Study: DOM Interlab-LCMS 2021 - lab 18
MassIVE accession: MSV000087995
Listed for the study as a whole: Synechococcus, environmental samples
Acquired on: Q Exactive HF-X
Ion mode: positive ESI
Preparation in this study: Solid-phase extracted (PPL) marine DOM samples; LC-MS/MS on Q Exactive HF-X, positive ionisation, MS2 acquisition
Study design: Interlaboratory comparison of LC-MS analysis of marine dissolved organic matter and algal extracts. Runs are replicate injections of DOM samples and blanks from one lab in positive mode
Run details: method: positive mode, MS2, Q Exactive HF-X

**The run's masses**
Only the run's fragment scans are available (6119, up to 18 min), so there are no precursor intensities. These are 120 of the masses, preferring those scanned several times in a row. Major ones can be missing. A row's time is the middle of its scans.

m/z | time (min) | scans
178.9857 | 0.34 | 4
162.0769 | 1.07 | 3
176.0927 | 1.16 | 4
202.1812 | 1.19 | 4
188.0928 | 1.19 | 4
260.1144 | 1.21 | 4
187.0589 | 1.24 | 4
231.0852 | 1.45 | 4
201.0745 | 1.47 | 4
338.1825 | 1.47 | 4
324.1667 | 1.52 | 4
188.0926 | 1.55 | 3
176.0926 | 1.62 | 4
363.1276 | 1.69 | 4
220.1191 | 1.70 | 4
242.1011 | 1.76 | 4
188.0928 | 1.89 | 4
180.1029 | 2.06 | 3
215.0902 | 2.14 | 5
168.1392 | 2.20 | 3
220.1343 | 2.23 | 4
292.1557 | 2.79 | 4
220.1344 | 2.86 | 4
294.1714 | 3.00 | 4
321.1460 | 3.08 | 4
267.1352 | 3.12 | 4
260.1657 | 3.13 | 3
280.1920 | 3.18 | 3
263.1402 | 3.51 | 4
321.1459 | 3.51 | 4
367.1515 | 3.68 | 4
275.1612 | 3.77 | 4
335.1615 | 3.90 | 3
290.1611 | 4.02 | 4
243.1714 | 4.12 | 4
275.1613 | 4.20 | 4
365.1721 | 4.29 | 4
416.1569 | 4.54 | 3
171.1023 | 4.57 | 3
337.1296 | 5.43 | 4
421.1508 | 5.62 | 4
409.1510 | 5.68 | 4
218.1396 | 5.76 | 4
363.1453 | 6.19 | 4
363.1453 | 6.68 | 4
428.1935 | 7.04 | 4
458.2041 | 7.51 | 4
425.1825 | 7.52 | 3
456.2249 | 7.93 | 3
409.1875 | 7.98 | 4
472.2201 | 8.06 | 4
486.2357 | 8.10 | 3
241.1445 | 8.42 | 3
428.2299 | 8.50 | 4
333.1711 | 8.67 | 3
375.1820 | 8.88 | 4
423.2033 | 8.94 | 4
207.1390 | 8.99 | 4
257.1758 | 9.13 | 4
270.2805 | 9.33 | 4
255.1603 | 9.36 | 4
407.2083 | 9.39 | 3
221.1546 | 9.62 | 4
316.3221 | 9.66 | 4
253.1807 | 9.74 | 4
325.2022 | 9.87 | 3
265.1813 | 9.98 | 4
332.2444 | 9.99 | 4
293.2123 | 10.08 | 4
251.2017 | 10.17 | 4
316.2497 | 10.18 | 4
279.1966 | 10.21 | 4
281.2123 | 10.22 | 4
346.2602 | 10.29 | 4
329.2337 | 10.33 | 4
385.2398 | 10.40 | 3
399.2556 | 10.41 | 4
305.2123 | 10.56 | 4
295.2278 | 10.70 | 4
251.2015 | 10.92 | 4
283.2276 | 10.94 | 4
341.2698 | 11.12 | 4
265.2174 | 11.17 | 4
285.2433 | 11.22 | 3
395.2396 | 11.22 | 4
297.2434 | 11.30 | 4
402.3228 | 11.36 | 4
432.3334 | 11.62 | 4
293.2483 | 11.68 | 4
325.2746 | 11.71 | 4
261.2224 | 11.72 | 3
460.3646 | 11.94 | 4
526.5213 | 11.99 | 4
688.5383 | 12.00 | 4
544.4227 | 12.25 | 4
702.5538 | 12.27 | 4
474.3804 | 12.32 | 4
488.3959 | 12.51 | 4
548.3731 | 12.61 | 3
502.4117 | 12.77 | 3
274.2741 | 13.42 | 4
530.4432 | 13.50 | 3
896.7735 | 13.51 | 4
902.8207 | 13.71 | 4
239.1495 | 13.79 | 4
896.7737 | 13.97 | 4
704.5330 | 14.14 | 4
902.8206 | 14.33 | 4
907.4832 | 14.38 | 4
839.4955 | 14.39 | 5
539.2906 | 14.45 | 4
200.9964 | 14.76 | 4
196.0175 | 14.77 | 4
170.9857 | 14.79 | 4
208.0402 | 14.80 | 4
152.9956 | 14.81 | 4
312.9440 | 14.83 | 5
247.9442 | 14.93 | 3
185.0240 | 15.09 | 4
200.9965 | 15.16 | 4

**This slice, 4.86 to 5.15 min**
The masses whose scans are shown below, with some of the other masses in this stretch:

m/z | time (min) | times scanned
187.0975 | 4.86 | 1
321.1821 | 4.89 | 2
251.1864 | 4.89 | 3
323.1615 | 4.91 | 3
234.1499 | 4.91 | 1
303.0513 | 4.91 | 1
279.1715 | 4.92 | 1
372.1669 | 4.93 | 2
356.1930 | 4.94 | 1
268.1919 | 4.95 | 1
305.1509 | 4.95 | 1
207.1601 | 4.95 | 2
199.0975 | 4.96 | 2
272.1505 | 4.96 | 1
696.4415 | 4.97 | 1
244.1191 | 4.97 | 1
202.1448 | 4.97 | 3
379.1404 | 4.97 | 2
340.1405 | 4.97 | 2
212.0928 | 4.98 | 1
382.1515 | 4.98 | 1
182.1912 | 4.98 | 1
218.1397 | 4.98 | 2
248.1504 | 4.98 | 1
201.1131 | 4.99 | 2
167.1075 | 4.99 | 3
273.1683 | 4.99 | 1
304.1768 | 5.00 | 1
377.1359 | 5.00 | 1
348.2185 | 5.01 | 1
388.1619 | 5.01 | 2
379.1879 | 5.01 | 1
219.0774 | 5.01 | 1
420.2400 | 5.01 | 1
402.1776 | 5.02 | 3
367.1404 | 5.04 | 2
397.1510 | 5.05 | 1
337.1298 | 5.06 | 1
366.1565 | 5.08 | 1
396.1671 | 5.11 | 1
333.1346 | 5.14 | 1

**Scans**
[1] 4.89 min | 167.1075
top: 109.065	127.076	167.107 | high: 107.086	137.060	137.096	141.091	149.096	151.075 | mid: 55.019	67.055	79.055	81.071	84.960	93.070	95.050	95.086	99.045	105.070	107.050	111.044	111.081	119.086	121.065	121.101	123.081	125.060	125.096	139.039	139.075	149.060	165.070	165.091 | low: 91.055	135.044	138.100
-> The ion is C10H15O2+. Confidence 1.00.
Peak assignments:
167.107: C10H15O2+ precursor
151.075: C9H11O2+ (loss of CH4)
149.096: C10H13O+ (loss of H2O)
141.091: C8H13O2+ (loss of C2H2)
139.075: C8H11O2+ (loss of C2H4)
137.096: C9H13O+ (loss of CH2O)
137.060: C8H9O2+ (loss of C2H6)
127.076: C7H11O2+ (loss of C3H4)
125.096: C8H13O+ (loss of C2H2O)
125.060: C7H9O2+ (loss of C3H6)
123.081: C8H11O+ (loss of C2H4O)
121.101: C9H13+ (loss of CH2O2)
121.065: C8H9O+ (loss of C2H6O)
119.086: C9H11+ (loss of CH4O2)
111.081: C7H11O+ (loss of C3H4O)
111.044: C6H7O2+ (loss of C4H8)
109.065: C7H9O+ (loss of C3H6O)
107.086: C8H11+ (loss of C2H4O2)
107.050: C7H7O+ (loss of C3H8O)
105.070: C8H9+ (loss of C2H6O2)
99.045: C5H7O2+ (loss of C5H8)
95.086: C7H11+ (loss of C3H4O2)
95.050: C6H7O+ (loss of C4H8O)
93.070: C7H9+ (loss of C3H6O2)
91.055: C7H7+ (loss of C3H8O2)
81.071: C6H9+ (loss of C4H6O2)
79.055: C6H7+ (loss of C4H8O2)
67.055: C5H7+ (loss of C5H8O2)
55.019: C3H3O+ (loss of C7H12O)

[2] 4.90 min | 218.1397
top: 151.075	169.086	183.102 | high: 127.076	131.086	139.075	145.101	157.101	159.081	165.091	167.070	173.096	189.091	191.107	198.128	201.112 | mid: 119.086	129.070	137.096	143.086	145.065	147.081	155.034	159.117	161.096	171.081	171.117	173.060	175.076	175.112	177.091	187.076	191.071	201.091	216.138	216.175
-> The ion is C10H20NO4+. Confidence 0.99.
Peak assignments:
201.112: C10H17O4+ (loss of NH3)
183.102: C10H15O3+ (loss of H2O + NH3)
169.086: C9H13O3+
165.091: C10H13O2+ (loss of 2 H2O + NH3)
151.075: C9H11O2+
147.081: C10H11O+
139.075: C8H11O2+
137.096: C9H13O+
129.070: C10H9+
127.076: C7H11O2+ (loss of C3H9NO2)
119.086: C9H11+

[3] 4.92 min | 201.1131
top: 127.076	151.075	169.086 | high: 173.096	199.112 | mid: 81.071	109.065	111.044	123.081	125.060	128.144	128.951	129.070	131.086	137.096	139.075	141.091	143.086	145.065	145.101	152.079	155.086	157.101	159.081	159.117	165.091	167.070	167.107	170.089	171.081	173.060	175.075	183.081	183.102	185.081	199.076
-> Likely formula C10H16O4 ([M+H]+, ion C10H17O4+). Confidence 0.96.
Peak assignments:
185.081: C9H13O4+ (loss of CH4)
183.102: C10H15O3+ (loss of H2O)
169.086: C9H13O3+ (loss of CH4O)
167.070: C9H11O3+
165.091: C10H13O2+ (loss of 2 H2O)
151.075: C9H11O2+
141.091: C8H13O2+ (loss of C2H4O2)
139.075: C8H11O2+ (loss of C2H6O2)
137.096: C9H13O+ (loss of CH2O2 + H2O)
129.070: C10H9+
127.076: C7H11O2+ (loss of C3H6O2)
125.060: C7H9O2+ (loss of C3H8O2)
123.081: C8H11O+ (loss of C2H6O3)
111.044: C6H7O2+ (loss of C4H10O2)
109.065: C7H9O+ (loss of C3H8O3)
81.071: C6H9+ (loss of C4H8O4)

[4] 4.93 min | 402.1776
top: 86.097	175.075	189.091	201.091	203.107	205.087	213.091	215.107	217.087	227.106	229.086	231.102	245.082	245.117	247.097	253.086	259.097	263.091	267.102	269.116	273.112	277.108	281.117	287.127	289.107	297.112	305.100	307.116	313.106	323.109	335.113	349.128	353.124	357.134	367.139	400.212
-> Best ion formula, uncertain: C18H28NO9+. Confidence 0.65.
Peak assignments:
367.139: C18H23O8+ (loss of H2O + NH3)
353.124: C17H21O8+
349.128: C18H21O7+ (loss of 2 H2O + NH3)
335.113: C17H19O7+
289.107: C16H17O5+
287.127: C17H19O4+
277.108: C15H17O5+
273.112: C16H17O4+
267.102: C17H15O3+
259.097: C15H15O4+
253.086: C16H13O3+
245.117: C15H17O3+
227.106: C15H15O2+
217.087: C13H13O3+
215.107: C14H15O2+
213.091: C14H13O2+
205.087: C12H13O3+ (loss of C6H15NO6)
203.107: C13H15O2+ (loss of C5H13NO7)
201.091: C13H13O2+
189.091: C12H13O2+
175.075: C11H11O2+

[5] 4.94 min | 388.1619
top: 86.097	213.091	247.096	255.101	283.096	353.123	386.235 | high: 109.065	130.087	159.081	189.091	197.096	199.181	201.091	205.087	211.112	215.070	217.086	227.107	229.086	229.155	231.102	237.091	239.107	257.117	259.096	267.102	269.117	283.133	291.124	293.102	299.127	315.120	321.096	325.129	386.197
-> Best ion formula, uncertain: C17H26NO9+. A better scan would help confirm this. Confidence 0.58.
Peak assignments:
353.123: C17H21O8+ (loss of H2O + NH3)
325.129: C16H21O7+ (loss of CH5NO2)
321.096: C16H17O7+
293.102: C15H17O6+
291.124: C16H19O5+
259.096: C15H15O4+
257.117: C16H17O3+
255.101: C16H15O3+
247.096: C14H15O4+
239.107: C16H15O2+
237.091: C16H13O2+
231.102: C14H15O3+
229.086: C14H13O3+
227.107: C15H15O2+
213.091: C14H13O2+
211.112: C15H15O+
205.087: C12H13O3+ (loss of C5H13NO6)
201.091: C13H13O2+
197.096: C14H13O+
189.091: C12H13O2+ (loss of C5H13NO7)
159.081: C11H11O+
109.065: C7H9O+

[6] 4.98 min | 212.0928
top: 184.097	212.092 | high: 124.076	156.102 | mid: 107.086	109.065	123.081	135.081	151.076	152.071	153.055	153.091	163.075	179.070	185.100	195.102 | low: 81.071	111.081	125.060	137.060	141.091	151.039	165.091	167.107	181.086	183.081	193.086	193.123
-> The ion is C10H14NO4+. Confidence 0.99.
Peak assignments:
212.092: C10H14NO4+ precursor
184.097: C9H14NO3+ (loss of CO)
156.102: C8H14NO2+ (loss of C2O2)
153.091: C9H13O2+ (loss of CHNO2)
153.055: C8H9O3+ (loss of C2H5NO)
152.071: C8H10NO2+ (loss of C2H4O2)
151.076: C9H11O2+ (loss of CH3NO2)
135.081: C9H11O+ (loss of CH3NO3)
124.076: C7H10NO+ (loss of C3H4O3)
123.081: C8H11O+ (loss of C2H3NO3)
109.065: C7H9O+ (loss of C3H5NO3)
107.086: C8H11+ (loss of C2H3NO4)

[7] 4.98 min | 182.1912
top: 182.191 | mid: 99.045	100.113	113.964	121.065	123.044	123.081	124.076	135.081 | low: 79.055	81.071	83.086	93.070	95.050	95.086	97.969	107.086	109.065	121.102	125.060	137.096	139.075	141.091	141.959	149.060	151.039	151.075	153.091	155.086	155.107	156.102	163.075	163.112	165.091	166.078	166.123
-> The ion is C12H24N+.

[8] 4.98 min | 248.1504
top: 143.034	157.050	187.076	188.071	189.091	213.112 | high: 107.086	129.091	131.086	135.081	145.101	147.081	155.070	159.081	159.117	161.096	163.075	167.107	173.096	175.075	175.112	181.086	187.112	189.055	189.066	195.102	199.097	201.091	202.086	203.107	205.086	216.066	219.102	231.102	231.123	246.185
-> Best ion formula, uncertain: C11H22NO5+.

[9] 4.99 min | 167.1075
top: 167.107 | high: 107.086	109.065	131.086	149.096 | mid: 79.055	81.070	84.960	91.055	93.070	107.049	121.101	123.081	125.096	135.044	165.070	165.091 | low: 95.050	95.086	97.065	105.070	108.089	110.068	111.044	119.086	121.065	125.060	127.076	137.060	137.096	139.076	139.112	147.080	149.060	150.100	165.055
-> The ion is C10H15O2+. Confidence 1.00.
Peak assignments:
167.107: C10H15O2+ precursor
149.096: C10H13O+ (loss of H2O)
139.112: C9H15O+ (loss of CO)
139.076: C8H11O2+ (loss of C2H4)
137.096: C9H13O+ (loss of CH2O)
137.060: C8H9O2+ (loss of C2H6)
131.086: C10H11+ (loss of 2 H2O)
127.076: C7H11O2+ (loss of C3H4)
125.096: C8H13O+ (loss of C2H2O)
125.060: C7H9O2+ (loss of C3H6)
123.081: C8H11O+ (loss of C2H4O)
121.101: C9H13+ (loss of CH2O2)
121.065: C8H9O+ (loss of C2H6O)
119.086: C9H11+ (loss of CH4O2)
111.044: C6H7O2+ (loss of C4H8)
109.065: C7H9O+ (loss of C3H6O)
107.086: C8H11+ (loss of C2H4O2)
107.049: C7H7O+ (loss of C3H8O)
105.070: C8H9+ (loss of C2H6O2)
97.065: C6H9O+ (loss of C4H6O)
95.086: C7H11+ (loss of C3H4O2)
95.050: C6H7O+ (loss of C4H8O)
93.070: C7H9+ (loss of C3H6O2)
91.055: C7H7+ (loss of C3H8O2)
81.070: C6H9+ (loss of C4H6O2)
79.055: C6H7+ (loss of C4H8O2)

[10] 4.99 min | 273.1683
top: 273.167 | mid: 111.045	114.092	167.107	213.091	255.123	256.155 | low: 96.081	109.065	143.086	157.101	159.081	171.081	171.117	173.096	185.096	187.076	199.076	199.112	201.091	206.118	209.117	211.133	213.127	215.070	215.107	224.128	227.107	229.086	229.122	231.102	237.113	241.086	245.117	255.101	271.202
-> Best ion formula, uncertain: C12H26NaO5+. Another ion of the same compound would help confirm this.

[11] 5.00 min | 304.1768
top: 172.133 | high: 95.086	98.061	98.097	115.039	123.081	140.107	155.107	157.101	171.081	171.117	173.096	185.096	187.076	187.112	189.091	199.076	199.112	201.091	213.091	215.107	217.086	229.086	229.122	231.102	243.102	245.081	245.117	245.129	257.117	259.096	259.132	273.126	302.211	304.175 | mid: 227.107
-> Losses from the precursor: C5H8O4 to 172.133. Fragments with one fitting formula: 171.117 C13H15+, 157.101 C12H13+, 115.039 C5H7O3+, 98.097 C6H12N+, 98.061 C5H8NO+, 95.086 C7H11+. Candidate ion formulas, none certain: C14H26NO6+ 0.12. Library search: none.

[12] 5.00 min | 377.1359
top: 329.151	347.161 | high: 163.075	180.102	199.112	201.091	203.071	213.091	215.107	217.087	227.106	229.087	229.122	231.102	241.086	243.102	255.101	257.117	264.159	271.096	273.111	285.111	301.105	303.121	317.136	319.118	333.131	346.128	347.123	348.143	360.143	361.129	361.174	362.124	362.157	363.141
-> Probably not a sample metabolite as such: calcium adduct ion, CaC15H26N2O5Na+. Confidence 0.58.

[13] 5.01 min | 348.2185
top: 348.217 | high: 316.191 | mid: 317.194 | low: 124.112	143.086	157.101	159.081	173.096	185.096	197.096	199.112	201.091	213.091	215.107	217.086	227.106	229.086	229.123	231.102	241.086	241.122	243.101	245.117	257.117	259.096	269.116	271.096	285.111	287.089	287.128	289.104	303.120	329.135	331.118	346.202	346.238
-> Likely formula C20H29NO4 ([M+H]+, ion C20H30NO4+). Confidence 0.82.
Peak assignments:
348.217: C20H30NO4+ precursor
316.191: C19H26NO3+ (loss of CH4O)
245.117: C15H17O3+ (loss of C5H13NO)
231.102: C14H15O3+ (loss of C6H15NO)
229.123: C15H17O2+ (loss of C5H13NO2)
217.086: C13H13O3+ (loss of C7H17NO)
215.107: C14H15O2+ (loss of C6H15NO2)
201.091: C13H13O2+ (loss of C7H17NO2)
199.112: C14H15O+ (loss of C6H15NO3)
185.096: C13H13O+ (loss of C7H17NO3)
173.096: C12H13O+ (loss of C8H17NO3)
159.081: C11H11O+ (loss of C9H19NO3)
157.101: C12H13+ (loss of C8H17NO4)
143.086: C11H11+
124.112: C8H14N+

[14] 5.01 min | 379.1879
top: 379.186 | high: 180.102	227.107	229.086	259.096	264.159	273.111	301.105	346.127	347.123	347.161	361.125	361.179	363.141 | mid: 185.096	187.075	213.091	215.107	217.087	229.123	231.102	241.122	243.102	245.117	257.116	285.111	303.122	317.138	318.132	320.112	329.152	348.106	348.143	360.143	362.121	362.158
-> Best ion formula, uncertain: C19H27N2O6+. Confidence 0.57.
Peak assignments:
379.186: C19H27N2O6+ precursor
348.143: C18H22NO6+ (loss of CH5N)
347.161: C18H23N2O5+ (loss of CH4O)
329.152: C18H21N2O4+
320.112: C16H18NO6+ (loss of C3H9N)
317.138: C18H21O5+ (loss of CH6N2O)
285.111: C12H17N2O6+ (loss of C7H10)
264.159: C15H22NO3+ (loss of C4H5NO3)
259.096: C15H15O4+ (loss of C4H12N2O2)
257.116: C16H17O3+ (loss of C3H10N2O3)
245.117: C15H17O3+ (loss of C4H10N2O3)
243.102: C15H15O3+ (loss of C4H12N2O3)
241.122: C16H17O2+ (loss of C3H10N2O4)
231.102: C14H15O3+ (loss of C5H12N2O3)
229.123: C15H17O2+ (loss of C4H10N2O4)
229.086: C14H13O3+ (loss of C5H14N2O3)
227.107: C15H15O2+ (loss of C4H12N2O4)
217.087: C13H13O3+ (loss of C6H14N2O3)
215.107: C14H15O2+ (loss of C5H12N2O4)
213.091: C14H13O2+ (loss of C5H14N2O4)
187.075: C12H11O2+ (loss of C7H16N2O4)
185.096: C13H13O+ (loss of C6H14N2O5)
180.102: C10H14NO2+ (loss of C9H13NO4)

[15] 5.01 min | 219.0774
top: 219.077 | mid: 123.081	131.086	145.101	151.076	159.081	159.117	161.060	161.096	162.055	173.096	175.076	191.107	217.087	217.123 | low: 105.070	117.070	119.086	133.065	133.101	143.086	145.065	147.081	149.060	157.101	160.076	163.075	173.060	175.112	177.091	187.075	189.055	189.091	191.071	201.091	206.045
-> Best ion formula, uncertain: C11H11N2O3+.

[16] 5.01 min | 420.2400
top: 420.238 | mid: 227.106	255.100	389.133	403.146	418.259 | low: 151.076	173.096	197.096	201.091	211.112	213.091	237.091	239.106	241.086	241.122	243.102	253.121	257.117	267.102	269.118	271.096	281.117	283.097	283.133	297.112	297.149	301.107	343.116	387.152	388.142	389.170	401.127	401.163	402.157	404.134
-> Best ion formula, uncertain: C23H34NO6+.

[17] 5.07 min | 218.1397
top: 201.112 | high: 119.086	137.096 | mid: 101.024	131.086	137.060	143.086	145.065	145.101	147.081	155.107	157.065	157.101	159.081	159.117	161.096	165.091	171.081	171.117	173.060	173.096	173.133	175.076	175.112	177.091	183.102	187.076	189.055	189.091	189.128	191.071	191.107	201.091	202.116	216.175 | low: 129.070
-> Appears at about the same time as scan 3, and together they fit one molecule, C10H16O4, as [M+H]+ there and [M+NH4]+ here. That would make the ion C10H20NO4+.
Peak assignments:
201.112: C10H17O4+ (loss of NH3)
183.102: C10H15O3+ (loss of H2O + NH3)
165.091: C10H13O2+ (loss of 2 H2O + NH3)
155.107: C9H15O2+ (loss of CH5NO2)
147.081: C10H11O+
137.096: C9H13O+
137.060: C8H9O2+
119.086: C9H11+
101.024: C4H5O3+ (loss of C6H15NO)

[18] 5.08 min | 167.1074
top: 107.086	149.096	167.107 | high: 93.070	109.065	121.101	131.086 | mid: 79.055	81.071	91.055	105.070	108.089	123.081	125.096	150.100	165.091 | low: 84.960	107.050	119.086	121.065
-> The ion is C10H15O2+. Confidence 1.00.
Peak assignments:
167.107: C10H15O2+ precursor
149.096: C10H13O+ (loss of H2O)
131.086: C10H11+ (loss of 2 H2O)
125.096: C8H13O+ (loss of C2H2O)
123.081: C8H11O+ (loss of C2H4O)
121.101: C9H13+ (loss of CH2O2)
109.065: C7H9O+ (loss of C3H6O)
107.086: C8H11+ (loss of C2H4O2)
105.070: C8H9+ (loss of C2H6O2)
93.070: C7H9+ (loss of C3H6O2)
91.055: C7H7+ (loss of C3H8O2)
81.071: C6H9+ (loss of C4H6O2)
79.055: C6H7+ (loss of C4H8O2)

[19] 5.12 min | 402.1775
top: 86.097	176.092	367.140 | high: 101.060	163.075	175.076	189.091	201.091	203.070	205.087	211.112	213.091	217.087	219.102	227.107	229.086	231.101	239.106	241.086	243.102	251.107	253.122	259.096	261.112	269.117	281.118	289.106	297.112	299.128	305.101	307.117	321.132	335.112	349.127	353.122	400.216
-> Best ion formula, uncertain: C18H28NO9+. Confidence 0.57.
Peak assignments:
367.140: C18H23O8+ (loss of H2O + NH3)
353.122: C17H21O8+
349.127: C18H21O7+ (loss of 2 H2O + NH3)
335.112: C17H19O7+
321.132: C17H21O6+
307.117: C16H19O6+
305.101: C16H17O6+
269.117: C17H17O3+
261.112: C15H17O4+
259.096: C15H15O4+
253.122: C17H17O2+
251.107: C17H15O2+
243.102: C15H15O3+
241.086: C15H13O3+
239.106: C16H15O2+
227.107: C15H15O2+
219.102: C13H15O3+ (loss of C5H13NO6)
217.087: C13H13O3+
213.091: C14H13O2+
211.112: C15H15O+
205.087: C12H13O3+ (loss of C6H15NO6)
203.070: C12H11O3+
201.091: C13H13O2+
189.091: C12H13O2+
176.092: C7H14NO4+
175.076: C11H11O2+
163.075: C10H11O2+
101.060: C5H9O2+

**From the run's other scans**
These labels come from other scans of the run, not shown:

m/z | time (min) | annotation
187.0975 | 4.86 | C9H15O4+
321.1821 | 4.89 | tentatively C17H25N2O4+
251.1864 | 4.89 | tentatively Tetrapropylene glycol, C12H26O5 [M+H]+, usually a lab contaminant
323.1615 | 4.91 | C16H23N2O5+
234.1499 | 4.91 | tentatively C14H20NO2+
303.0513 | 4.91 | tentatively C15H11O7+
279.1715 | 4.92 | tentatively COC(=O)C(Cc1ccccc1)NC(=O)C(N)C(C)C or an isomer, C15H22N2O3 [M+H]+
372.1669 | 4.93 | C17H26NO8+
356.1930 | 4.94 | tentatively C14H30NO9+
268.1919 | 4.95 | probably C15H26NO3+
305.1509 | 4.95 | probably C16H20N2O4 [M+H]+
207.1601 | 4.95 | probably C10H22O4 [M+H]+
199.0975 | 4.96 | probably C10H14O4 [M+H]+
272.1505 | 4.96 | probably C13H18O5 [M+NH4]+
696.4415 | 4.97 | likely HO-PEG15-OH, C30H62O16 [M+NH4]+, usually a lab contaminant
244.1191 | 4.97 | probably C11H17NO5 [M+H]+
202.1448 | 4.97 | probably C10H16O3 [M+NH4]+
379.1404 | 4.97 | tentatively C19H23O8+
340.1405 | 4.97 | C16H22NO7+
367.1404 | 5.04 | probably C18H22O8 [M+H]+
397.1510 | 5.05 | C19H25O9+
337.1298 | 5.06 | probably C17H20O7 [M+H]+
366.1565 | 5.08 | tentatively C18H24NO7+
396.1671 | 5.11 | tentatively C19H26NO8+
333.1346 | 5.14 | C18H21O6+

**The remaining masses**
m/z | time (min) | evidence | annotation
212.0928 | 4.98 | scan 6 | C10H14NO4+
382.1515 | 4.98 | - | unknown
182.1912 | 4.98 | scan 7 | probably C12H24N+
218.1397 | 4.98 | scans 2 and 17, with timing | probably [M+NH4]+ of the molecule that gives 201.1131 (C10H16O4)
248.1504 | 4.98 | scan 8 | tentatively C11H22NO5+
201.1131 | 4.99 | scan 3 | probably C10H16O4 [M+H]+
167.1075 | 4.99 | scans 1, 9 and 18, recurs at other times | C10H15O2+ (perhaps background, or a peak's tail)
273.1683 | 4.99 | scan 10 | tentatively C12H26NaO5+
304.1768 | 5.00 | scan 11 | unknown
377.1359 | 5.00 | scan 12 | probably a calcium adduct ion
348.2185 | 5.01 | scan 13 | probably C20H29NO4 [M+H]+
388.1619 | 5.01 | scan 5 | tentatively C17H26NO9+
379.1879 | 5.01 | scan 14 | tentatively C19H27N2O6+
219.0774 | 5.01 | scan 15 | tentatively C11H11N2O3+
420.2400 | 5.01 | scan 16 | tentatively C23H34NO6+
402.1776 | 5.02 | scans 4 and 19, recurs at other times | tentatively C18H28NO9+ (perhaps background, or a peak's tail)

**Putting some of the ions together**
- At 4.99 min, 2 masses probably come from one molecule, C10H16O4: 201.1131 [M+H]+ and 218.1397 [M+NH4]+.